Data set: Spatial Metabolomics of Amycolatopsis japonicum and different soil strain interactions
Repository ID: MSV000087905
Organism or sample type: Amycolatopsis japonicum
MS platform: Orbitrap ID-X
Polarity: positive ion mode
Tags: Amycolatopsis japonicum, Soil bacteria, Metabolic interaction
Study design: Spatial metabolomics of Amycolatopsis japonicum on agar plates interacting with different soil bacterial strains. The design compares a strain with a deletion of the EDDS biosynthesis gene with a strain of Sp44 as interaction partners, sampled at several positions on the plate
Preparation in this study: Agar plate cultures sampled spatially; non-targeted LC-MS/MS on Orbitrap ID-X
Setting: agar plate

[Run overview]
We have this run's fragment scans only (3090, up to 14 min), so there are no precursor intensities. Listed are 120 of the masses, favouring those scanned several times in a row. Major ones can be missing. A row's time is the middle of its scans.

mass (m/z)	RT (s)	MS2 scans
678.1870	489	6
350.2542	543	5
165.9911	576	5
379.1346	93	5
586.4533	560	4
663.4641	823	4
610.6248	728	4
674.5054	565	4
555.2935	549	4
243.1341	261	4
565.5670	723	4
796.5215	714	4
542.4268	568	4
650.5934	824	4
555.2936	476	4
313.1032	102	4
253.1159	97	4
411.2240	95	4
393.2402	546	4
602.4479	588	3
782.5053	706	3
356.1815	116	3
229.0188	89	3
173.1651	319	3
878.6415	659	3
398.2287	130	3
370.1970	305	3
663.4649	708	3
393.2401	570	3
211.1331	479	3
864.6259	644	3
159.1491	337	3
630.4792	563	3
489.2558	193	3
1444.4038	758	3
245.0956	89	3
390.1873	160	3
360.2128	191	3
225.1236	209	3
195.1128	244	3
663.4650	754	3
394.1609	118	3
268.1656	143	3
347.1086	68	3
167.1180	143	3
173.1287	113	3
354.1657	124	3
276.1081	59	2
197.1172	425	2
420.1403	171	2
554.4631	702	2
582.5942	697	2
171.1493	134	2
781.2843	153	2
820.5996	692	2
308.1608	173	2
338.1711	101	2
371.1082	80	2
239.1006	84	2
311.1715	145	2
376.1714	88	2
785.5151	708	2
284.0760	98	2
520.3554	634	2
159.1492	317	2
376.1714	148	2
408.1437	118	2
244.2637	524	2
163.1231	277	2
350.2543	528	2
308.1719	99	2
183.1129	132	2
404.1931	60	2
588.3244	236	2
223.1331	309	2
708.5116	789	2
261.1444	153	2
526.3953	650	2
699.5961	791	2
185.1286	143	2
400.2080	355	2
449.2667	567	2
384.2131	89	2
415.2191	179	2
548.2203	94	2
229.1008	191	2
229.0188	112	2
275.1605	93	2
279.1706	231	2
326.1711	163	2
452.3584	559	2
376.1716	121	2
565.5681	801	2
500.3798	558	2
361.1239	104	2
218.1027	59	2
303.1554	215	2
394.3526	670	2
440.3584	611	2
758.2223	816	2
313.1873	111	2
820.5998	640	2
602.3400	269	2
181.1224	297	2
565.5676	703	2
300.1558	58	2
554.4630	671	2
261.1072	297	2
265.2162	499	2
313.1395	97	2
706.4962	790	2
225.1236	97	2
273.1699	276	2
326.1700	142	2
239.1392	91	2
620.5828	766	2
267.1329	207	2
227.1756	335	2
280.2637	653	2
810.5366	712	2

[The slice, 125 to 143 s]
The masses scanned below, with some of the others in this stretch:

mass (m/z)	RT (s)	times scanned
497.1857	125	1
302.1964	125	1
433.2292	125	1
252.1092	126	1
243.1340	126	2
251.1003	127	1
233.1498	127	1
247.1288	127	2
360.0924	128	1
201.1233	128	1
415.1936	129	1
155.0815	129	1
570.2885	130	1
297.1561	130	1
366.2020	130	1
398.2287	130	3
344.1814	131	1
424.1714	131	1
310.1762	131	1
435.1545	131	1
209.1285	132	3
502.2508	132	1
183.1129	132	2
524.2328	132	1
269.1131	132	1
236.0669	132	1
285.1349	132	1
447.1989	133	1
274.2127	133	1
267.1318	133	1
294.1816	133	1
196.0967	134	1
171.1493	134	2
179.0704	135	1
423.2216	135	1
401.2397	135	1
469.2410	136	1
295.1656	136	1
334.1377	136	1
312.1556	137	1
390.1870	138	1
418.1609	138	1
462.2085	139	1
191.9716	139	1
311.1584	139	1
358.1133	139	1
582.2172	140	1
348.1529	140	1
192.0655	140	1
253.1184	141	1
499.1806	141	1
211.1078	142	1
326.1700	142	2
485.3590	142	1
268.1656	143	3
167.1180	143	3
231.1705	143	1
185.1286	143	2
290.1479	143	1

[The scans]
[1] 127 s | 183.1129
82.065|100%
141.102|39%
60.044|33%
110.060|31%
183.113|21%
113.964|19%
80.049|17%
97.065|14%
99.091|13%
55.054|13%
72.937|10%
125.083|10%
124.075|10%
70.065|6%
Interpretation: Ion formula C9H15N2O2+; adduct and structure open.
Assigned peaks:
- 55.054 C4H7+
- 60.044 C2H6NO+
- 70.065 C4H8N+
- 80.049 C5H6N+
- 82.065 C5H8N+
- 97.065 C6H9O+ (C3H6N2O lost)
- 99.091 C5H11N2+ (C4H4O2 lost)
- 110.060 C6H8NO+ (C3H7NO lost)
- 124.075 C7H10NO+ (C2H5NO lost)
- 141.102 C7H13N2O+ (C2H2O lost)
- 183.113 C9H15N2O2+ (precursor)

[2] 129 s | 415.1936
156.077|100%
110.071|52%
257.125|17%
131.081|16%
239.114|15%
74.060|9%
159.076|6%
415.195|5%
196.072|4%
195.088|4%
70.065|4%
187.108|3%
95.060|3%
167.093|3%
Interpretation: Ion C16H27N6O7+, likely [M+H]+ of C16H26N6O7; structure open. Class: Polypeptides.
Assigned peaks:
- 74.060 C3H8NO+
- 110.071 C5H8N3+
- 131.081 C5H11N2O2+
- 156.077 C6H10N3O2+
- 159.076 C6H11N2O3+
- 195.088 C8H11N4O2+
- 196.072 C8H10N3O3+
- 239.114 C10H15N4O3+
- 257.125 C10H17N4O4+
- 415.195 C16H27N6O7+ (precursor)
Structure candidates for C16H26N6O7 [M+H]+, most likely first:
- CC(NC(=O)C(N)CO)C(=O)NC(C(=O)NC(Cc1cnc[nH]1)C(=O)O)C(C)O (in silico) (16%)
- something else (84%)

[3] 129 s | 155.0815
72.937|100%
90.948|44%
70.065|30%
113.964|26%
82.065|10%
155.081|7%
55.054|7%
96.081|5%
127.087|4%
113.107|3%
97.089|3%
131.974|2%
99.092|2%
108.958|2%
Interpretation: Best ion formula, uncertain: C7H11N2O2+. Some main peaks are unassigned, so the spectrum may be mixed.

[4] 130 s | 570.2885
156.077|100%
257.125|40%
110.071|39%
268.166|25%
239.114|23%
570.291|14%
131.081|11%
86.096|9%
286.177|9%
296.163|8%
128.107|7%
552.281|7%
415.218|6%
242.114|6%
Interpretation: Ion C24H40N7O9+, likely [M+H]+ of C24H39N7O9; structure open. Class: Polypeptides.
Assigned peaks:
- 86.096 C5H12N+
- 110.071 C5H8N3+
- 128.107 C7H14NO+
- 131.081 C5H11N2O2+
- 156.077 C6H10N3O2+
- 239.114 C10H15N4O3+
- 257.125 C10H17N4O4+
- 286.177 C14H20N7+
- 415.218 C18H31N4O7+
- 570.291 C24H40N7O9+ (precursor)

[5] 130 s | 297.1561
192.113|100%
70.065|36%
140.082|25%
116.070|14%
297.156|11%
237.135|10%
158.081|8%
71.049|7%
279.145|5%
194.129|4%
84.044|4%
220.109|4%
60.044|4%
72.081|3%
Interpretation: Ion C13H21N4O4+, likely [M+H]+ of C13H20N4O4; structure open. Class: Carboxylic acids and derivatives.
Assigned peaks:
- 70.065 C4H8N+
- 71.049 C4H7O+
- 116.070 C5H10NO2+
- 140.082 C6H10N3O+
- 158.081 C7H12NO3+
- 192.113 C10H14N3O+
- 237.135 C11H17N4O2+ (C2H4O2 lost)
- 279.145 C13H19N4O3+ (H2O lost)
- 297.156 C13H21N4O4+ (precursor)
Structure candidates for C13H20N4O4 [M+H]+, most likely first:
- CC(=O)NC(CCCNc1nc(C)c(O)c(C)n1)C(=O)O (in silico) (12%)
- CC(=O)NC(CCCNc1nc(C)cc(CO)n1)C(=O)O (in silico) (8%)
- something else (80%)

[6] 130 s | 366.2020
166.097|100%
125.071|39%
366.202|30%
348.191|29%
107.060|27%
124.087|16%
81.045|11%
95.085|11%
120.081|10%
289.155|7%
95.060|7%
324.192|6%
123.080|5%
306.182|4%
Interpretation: Ion C18H28N3O5+, likely [M+H]+ of C18H27N3O5; structure open. This scan alone may not settle the call.
Assigned peaks:
- 81.045 C4H5N2+
- 95.060 C5H7N2+
- 95.085 C7H11+
- 107.060 C6H7N2+
- 120.081 C8H10N+
- 123.080 C8H11O+
- 124.087 C6H10N3+
- 125.071 C6H9N2O+
- 166.097 C8H12N3O+
- 289.155 C16H21N2O3+ (C2H7NO2 lost)
- 306.182 C16H24N3O3+ (C2H4O2 lost)
- 324.192 C16H26N3O4+ (C2H2O lost)
- 348.191 C18H26N3O4+ (H2O lost)
- 366.202 C18H28N3O5+ (precursor)
Structure candidates for C18H27N3O5 [M+H]+, most likely first:
- Phe-Thr-Val, CC(C)C(NC(=O)C(NC(=O)C(N)Cc1ccccc1)C(C)O)C(=O)O (12%)
- Phe-Ser-Ile, CCC(C)C(NC(=O)C(CO)NC(=O)C(N)Cc1ccccc1)C(=O)O (6%)
- Phe-Ile-Ser, CCC(C)C(NC(=O)C(N)Cc1ccccc1)C(=O)NC(CO)C(=O)O (6%)
- Phe-Ser-Leu, CC(C)CC(NC(=O)C(CO)NC(=O)C(N)Cc1ccccc1)C(=O)O (6%)
- Phe-Leu-Ser, CC(C)CC(NC(=O)C(N)Cc1ccccc1)C(=O)NC(CO)C(=O)O (4%)
- something else (66%)

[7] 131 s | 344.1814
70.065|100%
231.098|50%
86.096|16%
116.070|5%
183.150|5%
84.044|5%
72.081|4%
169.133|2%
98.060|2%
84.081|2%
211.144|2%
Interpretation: Ion C15H26N3O6+, likely [M+H]+ of C15H25N3O6; structure open. Class: Polypeptides.
Assigned peaks:
- 70.065 C4H8N+
- 84.044 C4H6NO+
- 86.096 C5H12N+
- 116.070 C5H10NO2+
- 183.150 C10H19N2O+
- 231.098 C9H15N2O5+
Structure candidates for C15H25N3O6 [M+H]+, most likely first:
- Ile-Asp-Pro, CCC(C)C(N)C(=O)NC(CC(=O)O)C(=O)N1CCCC1C(=O)O (49%)
- Leu-Asp-Pro, CC(C)CC(N)C(=O)NC(CC(=O)O)C(=O)N1CCCC1C(=O)O (11%)
- something else (40%)

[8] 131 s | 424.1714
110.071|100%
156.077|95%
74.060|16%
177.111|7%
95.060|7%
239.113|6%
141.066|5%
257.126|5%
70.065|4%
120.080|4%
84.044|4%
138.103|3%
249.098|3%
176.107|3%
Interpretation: Best ion formula, uncertain: C19H26N3O8+.
Assigned peaks:
- 70.065 C4H8N+
- 74.060 C3H8NO+
- 84.044 C4H6NO+
- 95.060 C5H7N2+
- 110.071 C5H8N3+
- 120.080 C8H10N+
- 141.066 C6H9N2O2+
- 156.077 C6H10N3O2+
Structure candidates for C19H25N3O8 [M+H]+, most likely first:
- COc1cc(C(O)C(C(=O)NC(Cc2cnc[nH]2)C(=O)O)C(CO)CO)ccc1O (in silico) (10%)
- something else (90%)

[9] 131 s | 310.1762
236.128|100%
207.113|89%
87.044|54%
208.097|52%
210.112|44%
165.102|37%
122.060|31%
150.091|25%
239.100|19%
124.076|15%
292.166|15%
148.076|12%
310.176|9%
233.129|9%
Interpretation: Ion C15H24N3O4+, likely [M+H]+ of C15H23N3O4; structure open.
Assigned peaks:
- 87.044 C4H7O2+
- 122.060 C7H8NO+
- 124.076 C7H10NO+
- 148.076 C9H10NO+
- 150.091 C9H12NO+
- 165.102 C9H13N2O+
- 207.113 C11H15N2O2+
- 208.097 C11H14NO3+
- 210.112 C11H16NO3+
- 233.129 C13H17N2O2+ (C2H7NO2 lost)
- 236.128 C13H18NO3+ (C2H6N2O lost)
- 292.166 C15H22N3O3+ (H2O lost)
- 310.176 C15H24N3O4+ (precursor)

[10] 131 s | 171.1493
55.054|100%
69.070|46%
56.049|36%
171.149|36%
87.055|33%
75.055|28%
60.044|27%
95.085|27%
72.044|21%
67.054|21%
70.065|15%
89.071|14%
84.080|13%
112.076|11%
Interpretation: Ion C9H19N2O+, likely [M+H]+ of C9H18N2O; structure open.
Assigned peaks:
- 55.054 C4H7+
- 56.049 C3H6N+
- 60.044 C2H6NO+
- 67.054 C5H7+
- 69.070 C5H9+
- 70.065 C4H8N+
- 72.044 C3H6NO+ (C6H13N lost)
- 75.055 C2H7N2O+ (C7H12 lost)
- 84.080 C5H10N+ (C4H9NO lost)
- 87.055 C3H7N2O+ (C6H12 lost)
- 89.071 C3H9N2O+ (C6H10 lost)
- 95.085 C7H11+ (C2H8N2O lost)
- 112.076 C6H10NO+ (C3H9N lost)
- 171.149 C9H19N2O+ (precursor)

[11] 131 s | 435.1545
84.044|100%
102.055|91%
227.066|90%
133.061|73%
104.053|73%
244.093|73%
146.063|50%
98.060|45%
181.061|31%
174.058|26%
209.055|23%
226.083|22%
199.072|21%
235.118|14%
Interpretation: Ion C16H27N4O8S+, likely [M+H]+ of C16H26N4O8S; structure open.
Assigned peaks:
- 84.044 C4H6NO+
- 98.060 C5H8NO+
- 102.055 C4H8NO2+
- 104.053 C4H10NS+
- 133.061 C4H9N2O3+
- 146.063 C6H12NOS+
- 174.058 C7H12NO2S+
- 181.061 C8H9N2O3+
- 199.072 C8H11N2O4+
- 209.055 C9H9N2O4+
- 226.083 C9H12N3O4+
- 227.066 C9H11N2O5+
- 244.093 C9H14N3O5+
Structure candidates for C16H26N4O8S [M+H]+, most likely first:
- CSCCC(NC(C)=O)C(=O)NC(CCC(=O)O)C(=O)NC(CC(N)=O)C(=O)O (in silico) (18%)
- something else (82%)

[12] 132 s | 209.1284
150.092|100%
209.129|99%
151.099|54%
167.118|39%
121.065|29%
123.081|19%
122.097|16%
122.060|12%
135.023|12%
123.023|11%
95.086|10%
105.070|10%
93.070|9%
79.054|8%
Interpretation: Ion formula C11H17N2O2+; adduct and structure open.
Assigned peaks:
- 79.054 C6H7+
- 93.070 C7H9+
- 95.086 C7H11+
- 105.070 C8H9+
- 121.065 C8H9O+ (C3H8N2O lost)
- 122.060 C7H8NO+ (C4H9NO lost)
- 122.097 C8H12N+ (C3H5NO2 lost)
- 123.081 C8H11O+ (C3H6N2O lost)
- 150.092 C9H12NO+ (C2H5NO lost)
- 151.099 C9H13NO+•
- 167.118 C9H15N2O+ (C2H2O lost)
- 209.129 C11H17N2O2+ (precursor)

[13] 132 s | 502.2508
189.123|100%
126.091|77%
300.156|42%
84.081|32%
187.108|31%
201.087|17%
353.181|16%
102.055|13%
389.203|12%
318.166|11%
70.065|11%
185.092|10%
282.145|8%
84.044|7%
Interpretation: Ion C21H36N5O9+, likely [M+H]+ of C21H35N5O9; structure open. Class: Polypeptides. This scan alone may not settle the call.
Assigned peaks:
- 70.065 C4H8N+
- 84.044 C4H6NO+
- 84.081 C5H10N+
- 102.055 C4H8NO2+
- 126.091 C7H12NO+
- 185.092 C8H13N2O3+
- 187.108 C8H15N2O3+
- 189.123 C8H17N2O3+
- 201.087 C8H13N2O4+
- 282.145 C13H20N3O4+
- 300.156 C13H22N3O5+
- 318.166 C13H24N3O6+
- 389.203 C16H29N4O7+

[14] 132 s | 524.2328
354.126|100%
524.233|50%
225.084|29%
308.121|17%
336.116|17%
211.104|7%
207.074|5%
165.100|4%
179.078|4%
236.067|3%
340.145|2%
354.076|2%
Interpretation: Elutes with scan 13, and the two masses fit one molecule, C21H35N5O9, as [M+H]+ there and [M+Na]+ here. The ion is then C21H35N5NaO9+.
Assigned peaks:
- 207.074 C8H12N2NaO3+
- 211.104 C8H16N2NaO3+
- 225.084 C8H14N2NaO4+
- 308.121 C12H19N3NaO5+
- 336.116 C13H19N3NaO6+
- 524.233 C21H35N5NaO9+ (precursor)

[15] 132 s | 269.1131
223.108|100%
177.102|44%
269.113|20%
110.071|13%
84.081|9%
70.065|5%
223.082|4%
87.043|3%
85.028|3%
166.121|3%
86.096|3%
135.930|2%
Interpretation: Ion C12H17N2O5+, likely [M+H]+ of C12H16N2O5; structure open. Class: Carboxylic acids and derivatives.
Assigned peaks:
- 70.065 C4H8N+
- 84.081 C5H10N+
- 177.102 C10H13N2O+ (C2H4O4 lost)
- 223.108 C11H15N2O3+ (CH2O2 lost)
- 269.113 C12H17N2O5+ (precursor)

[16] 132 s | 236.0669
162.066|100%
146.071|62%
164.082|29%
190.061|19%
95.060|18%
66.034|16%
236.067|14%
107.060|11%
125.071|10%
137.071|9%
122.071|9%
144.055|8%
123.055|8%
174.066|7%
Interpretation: Ion C10H10N3O4+, likely [M+H]+ of C10H9N3O4; structure open.
Assigned peaks:
- 66.034 C4H4N+
- 95.060 C5H7N2+
- 107.060 C6H7N2+
- 122.071 C6H8N3+
- 123.055 C6H7N2O+
- 137.071 C7H9N2O+ (C3HNO3 lost)
- 144.055 C8H6N3+ (C2H4O4 lost)
- 146.071 C8H8N3+ (C2H2O4 lost)
- 162.066 C8H8N3O+ (C2H2O3 lost)
- 164.082 C8H10N3O+ (C2O3 lost)
- 174.066 C9H8N3O+ (CH2O3 lost)
- 190.061 C9H8N3O2+ (CH2O2 lost)
- 236.067 C10H10N3O4+ (precursor)

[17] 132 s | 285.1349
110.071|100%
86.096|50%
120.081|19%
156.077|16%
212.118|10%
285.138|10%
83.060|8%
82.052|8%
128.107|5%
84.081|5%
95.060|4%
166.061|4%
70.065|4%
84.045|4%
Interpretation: Tentatively CYCLO(-HIS-PHE), O=C1NC(Cc2cnc[nH]2)C(=O)NC1Cc1ccccc1 or a related isomer (C15H16N4O2, [M+H]+). Class: Carboxylic acids and derivatives.
Assigned peaks:
- 70.065 C4H8N+
- 83.060 C4H7N2+
- 84.081 C5H10N+
- 86.096 C5H12N+
- 95.060 C5H7N2+
- 110.071 C5H8N3+
- 120.081 C8H10N+
- 156.077 C6H10N3O2+
- 166.061 C7H8N3O2+
- 212.118 C13H14N3+ (C2H3NO2 lost)

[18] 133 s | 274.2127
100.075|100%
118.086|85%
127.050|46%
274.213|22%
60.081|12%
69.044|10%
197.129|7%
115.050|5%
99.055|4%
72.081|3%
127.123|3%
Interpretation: Best ion formula, uncertain: C13H28N3O3+.
Assigned peaks:
- 60.081 C3H10N+
- 69.044 C3H5N2+
- 100.075 C5H10NO+
- 115.050 C4H7N2O2+
- 118.086 C5H12NO2+
- 127.050 C5H7N2O2+
- 197.129 C10H17N2O2+
- 274.213 C13H28N3O3+ (precursor)

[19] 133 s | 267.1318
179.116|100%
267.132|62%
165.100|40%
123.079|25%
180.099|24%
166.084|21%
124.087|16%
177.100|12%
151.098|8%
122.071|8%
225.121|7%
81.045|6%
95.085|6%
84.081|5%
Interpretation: Ion C11H20N2NaO4+, likely [M+Na]+ of C11H20N2O4; structure open. Class: Carboxylic acids and derivatives.
Assigned peaks:
- 81.045 C4H5N2+
- 84.081 C5H10N+
- 95.085 C7H11+
- 123.079 C6H12NaO+
- 165.100 C7H14N2NaO+
- 166.084 C7H13NNaO2+
- 177.100 C8H14N2NaO+ (C3H6O3 lost)
- 179.116 C8H16N2NaO+ (C3H4O3 lost)
- 180.099 C8H15NNaO2+ (C3H5NO2 lost)
- 225.121 C9H18N2NaO3+ (C2H2O lost)
- 267.132 C11H20N2NaO4+ (precursor)
Structure candidates for C11H20N2O4 [M+Na]+, most likely first:
- CC(=O)NCCCCCC(NC(C)=O)C(=O)O (in silico) (8%)
- CC(=O)NC(CCCCN(C)C(C)=O)C(=O)O (in silico) (7%)
- something else (85%)

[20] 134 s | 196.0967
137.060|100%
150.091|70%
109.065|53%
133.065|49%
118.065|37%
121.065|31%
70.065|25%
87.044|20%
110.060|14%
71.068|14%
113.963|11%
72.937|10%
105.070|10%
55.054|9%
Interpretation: Formula C10H13NO3, ion [M+H]+. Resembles 2-amino-3-(4-methoxyphenyl)propanoic acid (C(c1ccc(OC)cc1)C(N)C(=O)O) but not peak for peak; possibly an isomer. (Organic acids and derivatives > Carboxylic acids and derivatives).
Assigned peaks:
- 105.070 C8H9+ (C2H5NO3 lost)
- 109.065 C7H9O+ (C3H5NO2 lost)
- 118.065 C8H8N+ (C2H6O3 lost)
- 121.065 C8H9O+ (C2H5NO2 lost)
- 133.065 C9H9O+ (CH5NO2 lost)
- 137.060 C8H9O2+ (C2H5NO lost)
- 150.091 C9H12NO+ (CH2O2 lost)

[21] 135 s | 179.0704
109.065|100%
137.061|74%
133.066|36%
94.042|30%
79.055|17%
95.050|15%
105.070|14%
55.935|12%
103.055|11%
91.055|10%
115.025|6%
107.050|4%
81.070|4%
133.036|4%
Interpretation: Appears at about the same time as scan 20, and together they fit one molecule, C10H13NO3, as [M+H]+ there and [M+H-NH3]+ here. So this ion is probably C10H11O3+.
Assigned peaks:
- 79.055 C6H7+
- 81.070 C6H9+ (C4H2O3 lost)
- 91.055 C7H7+ (C3H4O3 lost)
- 94.042 C6H6O+•
- 95.050 C6H7O+ (C4H4O2 lost)
- 103.055 C8H7+ (C2H4O3 lost)
- 105.070 C8H9+ (C2H2O3 lost)
- 107.050 C7H7O+ (C3H4O2 lost)
- 109.065 C7H9O+ (C3H2O2 lost)
- 133.066 C9H9O+ (CH2O2 lost)

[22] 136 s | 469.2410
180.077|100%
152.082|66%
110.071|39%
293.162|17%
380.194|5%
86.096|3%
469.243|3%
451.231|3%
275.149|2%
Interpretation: Ion C20H33N6O7+, likely [M+H]+ of C20H32N6O7; structure open. Class: Polypeptides.
Assigned peaks:
- 110.071 C5H8N3+
- 152.082 C7H10N3O+
- 180.077 C8H10N3O2+
- 293.162 C16H23NO4+•
- 469.243 C20H33N6O7+ (precursor)
Structure candidates for C20H32N6O7 [M+H]+, most likely first:
- CC(=O)NC(Cc1cnc[nH]1)C(=O)NC(CC(C)C)C(=O)NC(CO)C(=O)NC(C)C(=O)O (in silico) (12%)
- something else (88%)

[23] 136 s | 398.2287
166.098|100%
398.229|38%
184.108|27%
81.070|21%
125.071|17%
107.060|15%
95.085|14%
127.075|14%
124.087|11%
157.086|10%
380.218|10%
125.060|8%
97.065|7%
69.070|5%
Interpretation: Ion C19H32N3O6+, likely [M+H]+ of C19H31N3O6; structure open.
Assigned peaks:
- 69.070 C5H9+
- 81.070 C6H9+
- 95.085 C7H11+
- 97.065 C6H9O+
- 107.060 C6H7N2+
- 124.087 C6H10N3+
- 125.060 C7H9O2+
- 125.071 C6H9N2O+
- 127.075 C7H11O2+
- 157.086 C8H13O3+
- 166.098 C8H12N3O+
- 184.108 C8H14N3O2+
- 380.218 C19H30N3O5+ (H2O lost)
- 398.229 C19H32N3O6+ (precursor)

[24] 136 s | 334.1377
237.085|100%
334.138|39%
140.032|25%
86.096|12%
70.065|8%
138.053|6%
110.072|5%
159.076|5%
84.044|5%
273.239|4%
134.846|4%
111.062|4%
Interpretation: Ion C14H21N3NaO5+, likely [M+Na]+ of C14H21N3O5; structure open. Class: Polypeptides.
Assigned peaks:
- 70.065 C4H8N+
- 84.044 C4H6NO+
- 86.096 C5H12N+
- 110.072 C5H8N3+
- 138.053 C5H9NNaO2+
- 140.032 C4H7NNaO3+
- 159.076 C6H11N2O3+
- 237.085 C9H14N2NaO4+ (C5H7NO lost)
- 334.138 C14H21N3NaO5+ (precursor)
Structure candidates for C14H21N3O5 [M+Na]+, most likely first:
- CC(=O)NCC(=O)N1CCCC1C(=O)N1CCCC1C(=O)O (in silico) (15%)
- CC(NC=O)C(=O)N1CCCC1C(=O)N1CCCC1C(=O)O (in silico) (4%)
- something else (81%)

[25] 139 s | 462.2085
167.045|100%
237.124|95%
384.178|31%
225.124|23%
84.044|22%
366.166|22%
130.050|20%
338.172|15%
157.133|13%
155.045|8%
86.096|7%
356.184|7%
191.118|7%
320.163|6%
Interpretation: By mass alone: 157.133 C8H17N2O+, 155.045 C6H7N2O3+, 130.050 C5H8NO3+, 86.096 C5H12N+, 84.044 C4H6NO+. Commonly read as 84.044 (glutamate or glutamine fragment), though other structures fit. Formula: undetermined. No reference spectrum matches.

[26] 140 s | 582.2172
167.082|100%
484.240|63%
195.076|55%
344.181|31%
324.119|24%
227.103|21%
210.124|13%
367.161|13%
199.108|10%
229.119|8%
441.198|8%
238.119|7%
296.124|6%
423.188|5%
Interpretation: Ion C21H37N5O12P+, likely [M+H]+ of C21H36N5O12P; structure open.
Assigned peaks:
- 167.082 C8H11N2O2+
- 195.076 C9H11N2O3+
- 199.108 C9H15N2O3+
- 210.124 C10H16N3O2+
- 227.103 C10H15N2O4+
- 238.119 C11H16N3O3+
- 296.124 C13H18N3O5+
- 344.181 C15H26N3O6+
- 484.240 C21H34N5O8+ (H3PO4 lost)

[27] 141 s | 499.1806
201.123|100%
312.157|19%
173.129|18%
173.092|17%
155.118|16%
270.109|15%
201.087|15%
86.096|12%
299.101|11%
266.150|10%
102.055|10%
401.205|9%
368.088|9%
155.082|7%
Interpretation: Ion C17H32N4O11P+, likely [M+H]+ of C17H31N4O11P; structure open.
Assigned peaks:
- 86.096 C5H12N+
- 102.055 C4H8NO2+
- 155.082 C7H11N2O2+
- 155.118 C8H15N2O+
- 173.092 C7H13N2O3+
- 173.129 C8H17N2O2+
- 201.087 C8H13N2O4+
- 201.123 C9H17N2O3+
- 266.150 C13H20N3O3+
- 270.109 C9H21NO6P+
- 299.101 C16H15N2O4+
- 312.157 C12H27NO6P+

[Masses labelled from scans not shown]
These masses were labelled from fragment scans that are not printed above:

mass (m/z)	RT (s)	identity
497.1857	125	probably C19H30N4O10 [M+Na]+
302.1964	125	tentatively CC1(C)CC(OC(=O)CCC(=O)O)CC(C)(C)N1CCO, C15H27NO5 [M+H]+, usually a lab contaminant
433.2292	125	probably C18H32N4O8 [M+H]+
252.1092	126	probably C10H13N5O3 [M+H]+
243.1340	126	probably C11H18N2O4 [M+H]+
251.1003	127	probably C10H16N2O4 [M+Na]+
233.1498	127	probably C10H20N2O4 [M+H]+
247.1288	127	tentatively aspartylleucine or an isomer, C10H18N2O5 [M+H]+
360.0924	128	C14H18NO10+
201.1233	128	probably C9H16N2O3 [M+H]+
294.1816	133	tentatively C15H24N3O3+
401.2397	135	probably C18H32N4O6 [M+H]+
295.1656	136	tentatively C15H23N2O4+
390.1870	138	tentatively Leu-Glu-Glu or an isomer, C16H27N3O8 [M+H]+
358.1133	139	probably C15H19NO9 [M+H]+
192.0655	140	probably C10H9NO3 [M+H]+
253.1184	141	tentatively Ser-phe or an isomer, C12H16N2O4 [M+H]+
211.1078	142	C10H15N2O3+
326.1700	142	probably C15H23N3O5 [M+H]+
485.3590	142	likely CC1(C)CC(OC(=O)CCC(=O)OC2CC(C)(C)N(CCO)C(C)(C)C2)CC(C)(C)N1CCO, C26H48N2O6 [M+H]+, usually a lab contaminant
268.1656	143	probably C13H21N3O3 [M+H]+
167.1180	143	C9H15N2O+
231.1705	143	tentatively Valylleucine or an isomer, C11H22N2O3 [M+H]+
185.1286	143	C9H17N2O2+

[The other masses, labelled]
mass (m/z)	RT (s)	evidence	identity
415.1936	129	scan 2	probably C16H26N6O7 [M+H]+
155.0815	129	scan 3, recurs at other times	tentatively C7H11N2O2+ (the spectrum may be mixed) (perhaps background, or a peak's tail)
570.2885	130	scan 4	probably C24H39N7O9 [M+H]+
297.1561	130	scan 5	probably C13H20N4O4 [M+H]+
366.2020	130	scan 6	probably C18H27N3O5 [M+H]+
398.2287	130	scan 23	probably C19H31N3O6 [M+H]+
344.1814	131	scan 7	probably C15H25N3O6 [M+H]+
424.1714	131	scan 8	tentatively C19H26N3O8+
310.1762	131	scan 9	probably C15H23N3O4 [M+H]+
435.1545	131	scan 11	probably C16H26N4O8S [M+H]+
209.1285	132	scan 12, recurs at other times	C11H17N2O2+ (perhaps background, or a peak's tail)
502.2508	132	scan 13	probably C21H35N5O9 [M+H]+
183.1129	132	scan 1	C9H15N2O2+
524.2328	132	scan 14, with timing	probably [M+Na]+ of the molecule that gives 502.2508 (C21H35N5O9)
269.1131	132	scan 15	probably C12H16N2O5 [M+H]+
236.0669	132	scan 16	probably C10H9N3O4 [M+H]+
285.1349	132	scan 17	tentatively CYCLO(-HIS-PHE) or an isomer, C15H16N4O2 [M+H]+
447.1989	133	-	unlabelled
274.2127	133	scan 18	tentatively C13H28N3O3+
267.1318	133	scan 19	probably C11H20N2O4 [M+Na]+
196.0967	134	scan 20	tentatively 2-amino-3-(4-methoxyphenyl)propanoic acid or an isomer, C10H13NO3 [M+H]+
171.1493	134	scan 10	probably C9H18N2O [M+H]+
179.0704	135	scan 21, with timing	probably [M+H-NH3]+ of the molecule that gives 196.0967 (tentatively 2-amino-3-(4-methoxyphenyl)propanoic acid or an isomer)
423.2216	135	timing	probably [M+Na]+ of the molecule that gives 401.2397 (C18H32N4O6)
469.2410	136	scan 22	probably C20H32N6O7 [M+H]+
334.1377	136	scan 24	probably C14H21N3O5 [M+Na]+
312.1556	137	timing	probably [M+H]+ of the molecule that gives 334.1377 (C14H21N3O5)
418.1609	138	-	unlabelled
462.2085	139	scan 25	unlabelled
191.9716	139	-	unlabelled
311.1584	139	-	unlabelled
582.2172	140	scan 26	probably C21H36N5O12P [M+H]+
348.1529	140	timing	probably [M+Na]+ of the molecule that gives 326.1700 (C15H23N3O5)
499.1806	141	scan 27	probably C17H31N4O11P [M+H]+
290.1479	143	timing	probably [M+Na]+ of the molecule that gives 268.1656 (C13H21N3O3)

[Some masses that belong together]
- At 132 s, 2 masses probably come from one molecule, C21H35N5O9: 502.2508 [M+H]+ and 524.2328 [M+Na]+.
- At 134 s, 2 masses probably come from one molecule, tentatively 2-amino-3-(4-methoxyphenyl)propanoic acid or an isomer (C10H13NO3): 196.0967 [M+H]+ and 179.0704 [M+H-NH3]+.
- At 135 s, 2 masses probably come from one molecule, C18H32N4O6: 401.2397 [M+H]+ and 423.2216 [M+Na]+.
- At 136 s, 2 masses probably come from one molecule, C14H21N3O5: 334.1377 [M+Na]+ and 312.1556 [M+H]+.
- At 142 s, 2 masses probably come from one molecule, C15H23N3O5: 326.1700 [M+H]+ and 348.1529 [M+Na]+.
- At 143 s, 2 masses probably come from one molecule, C13H21N3O3: 268.1656 [M+H]+ and 290.1479 [M+Na]+.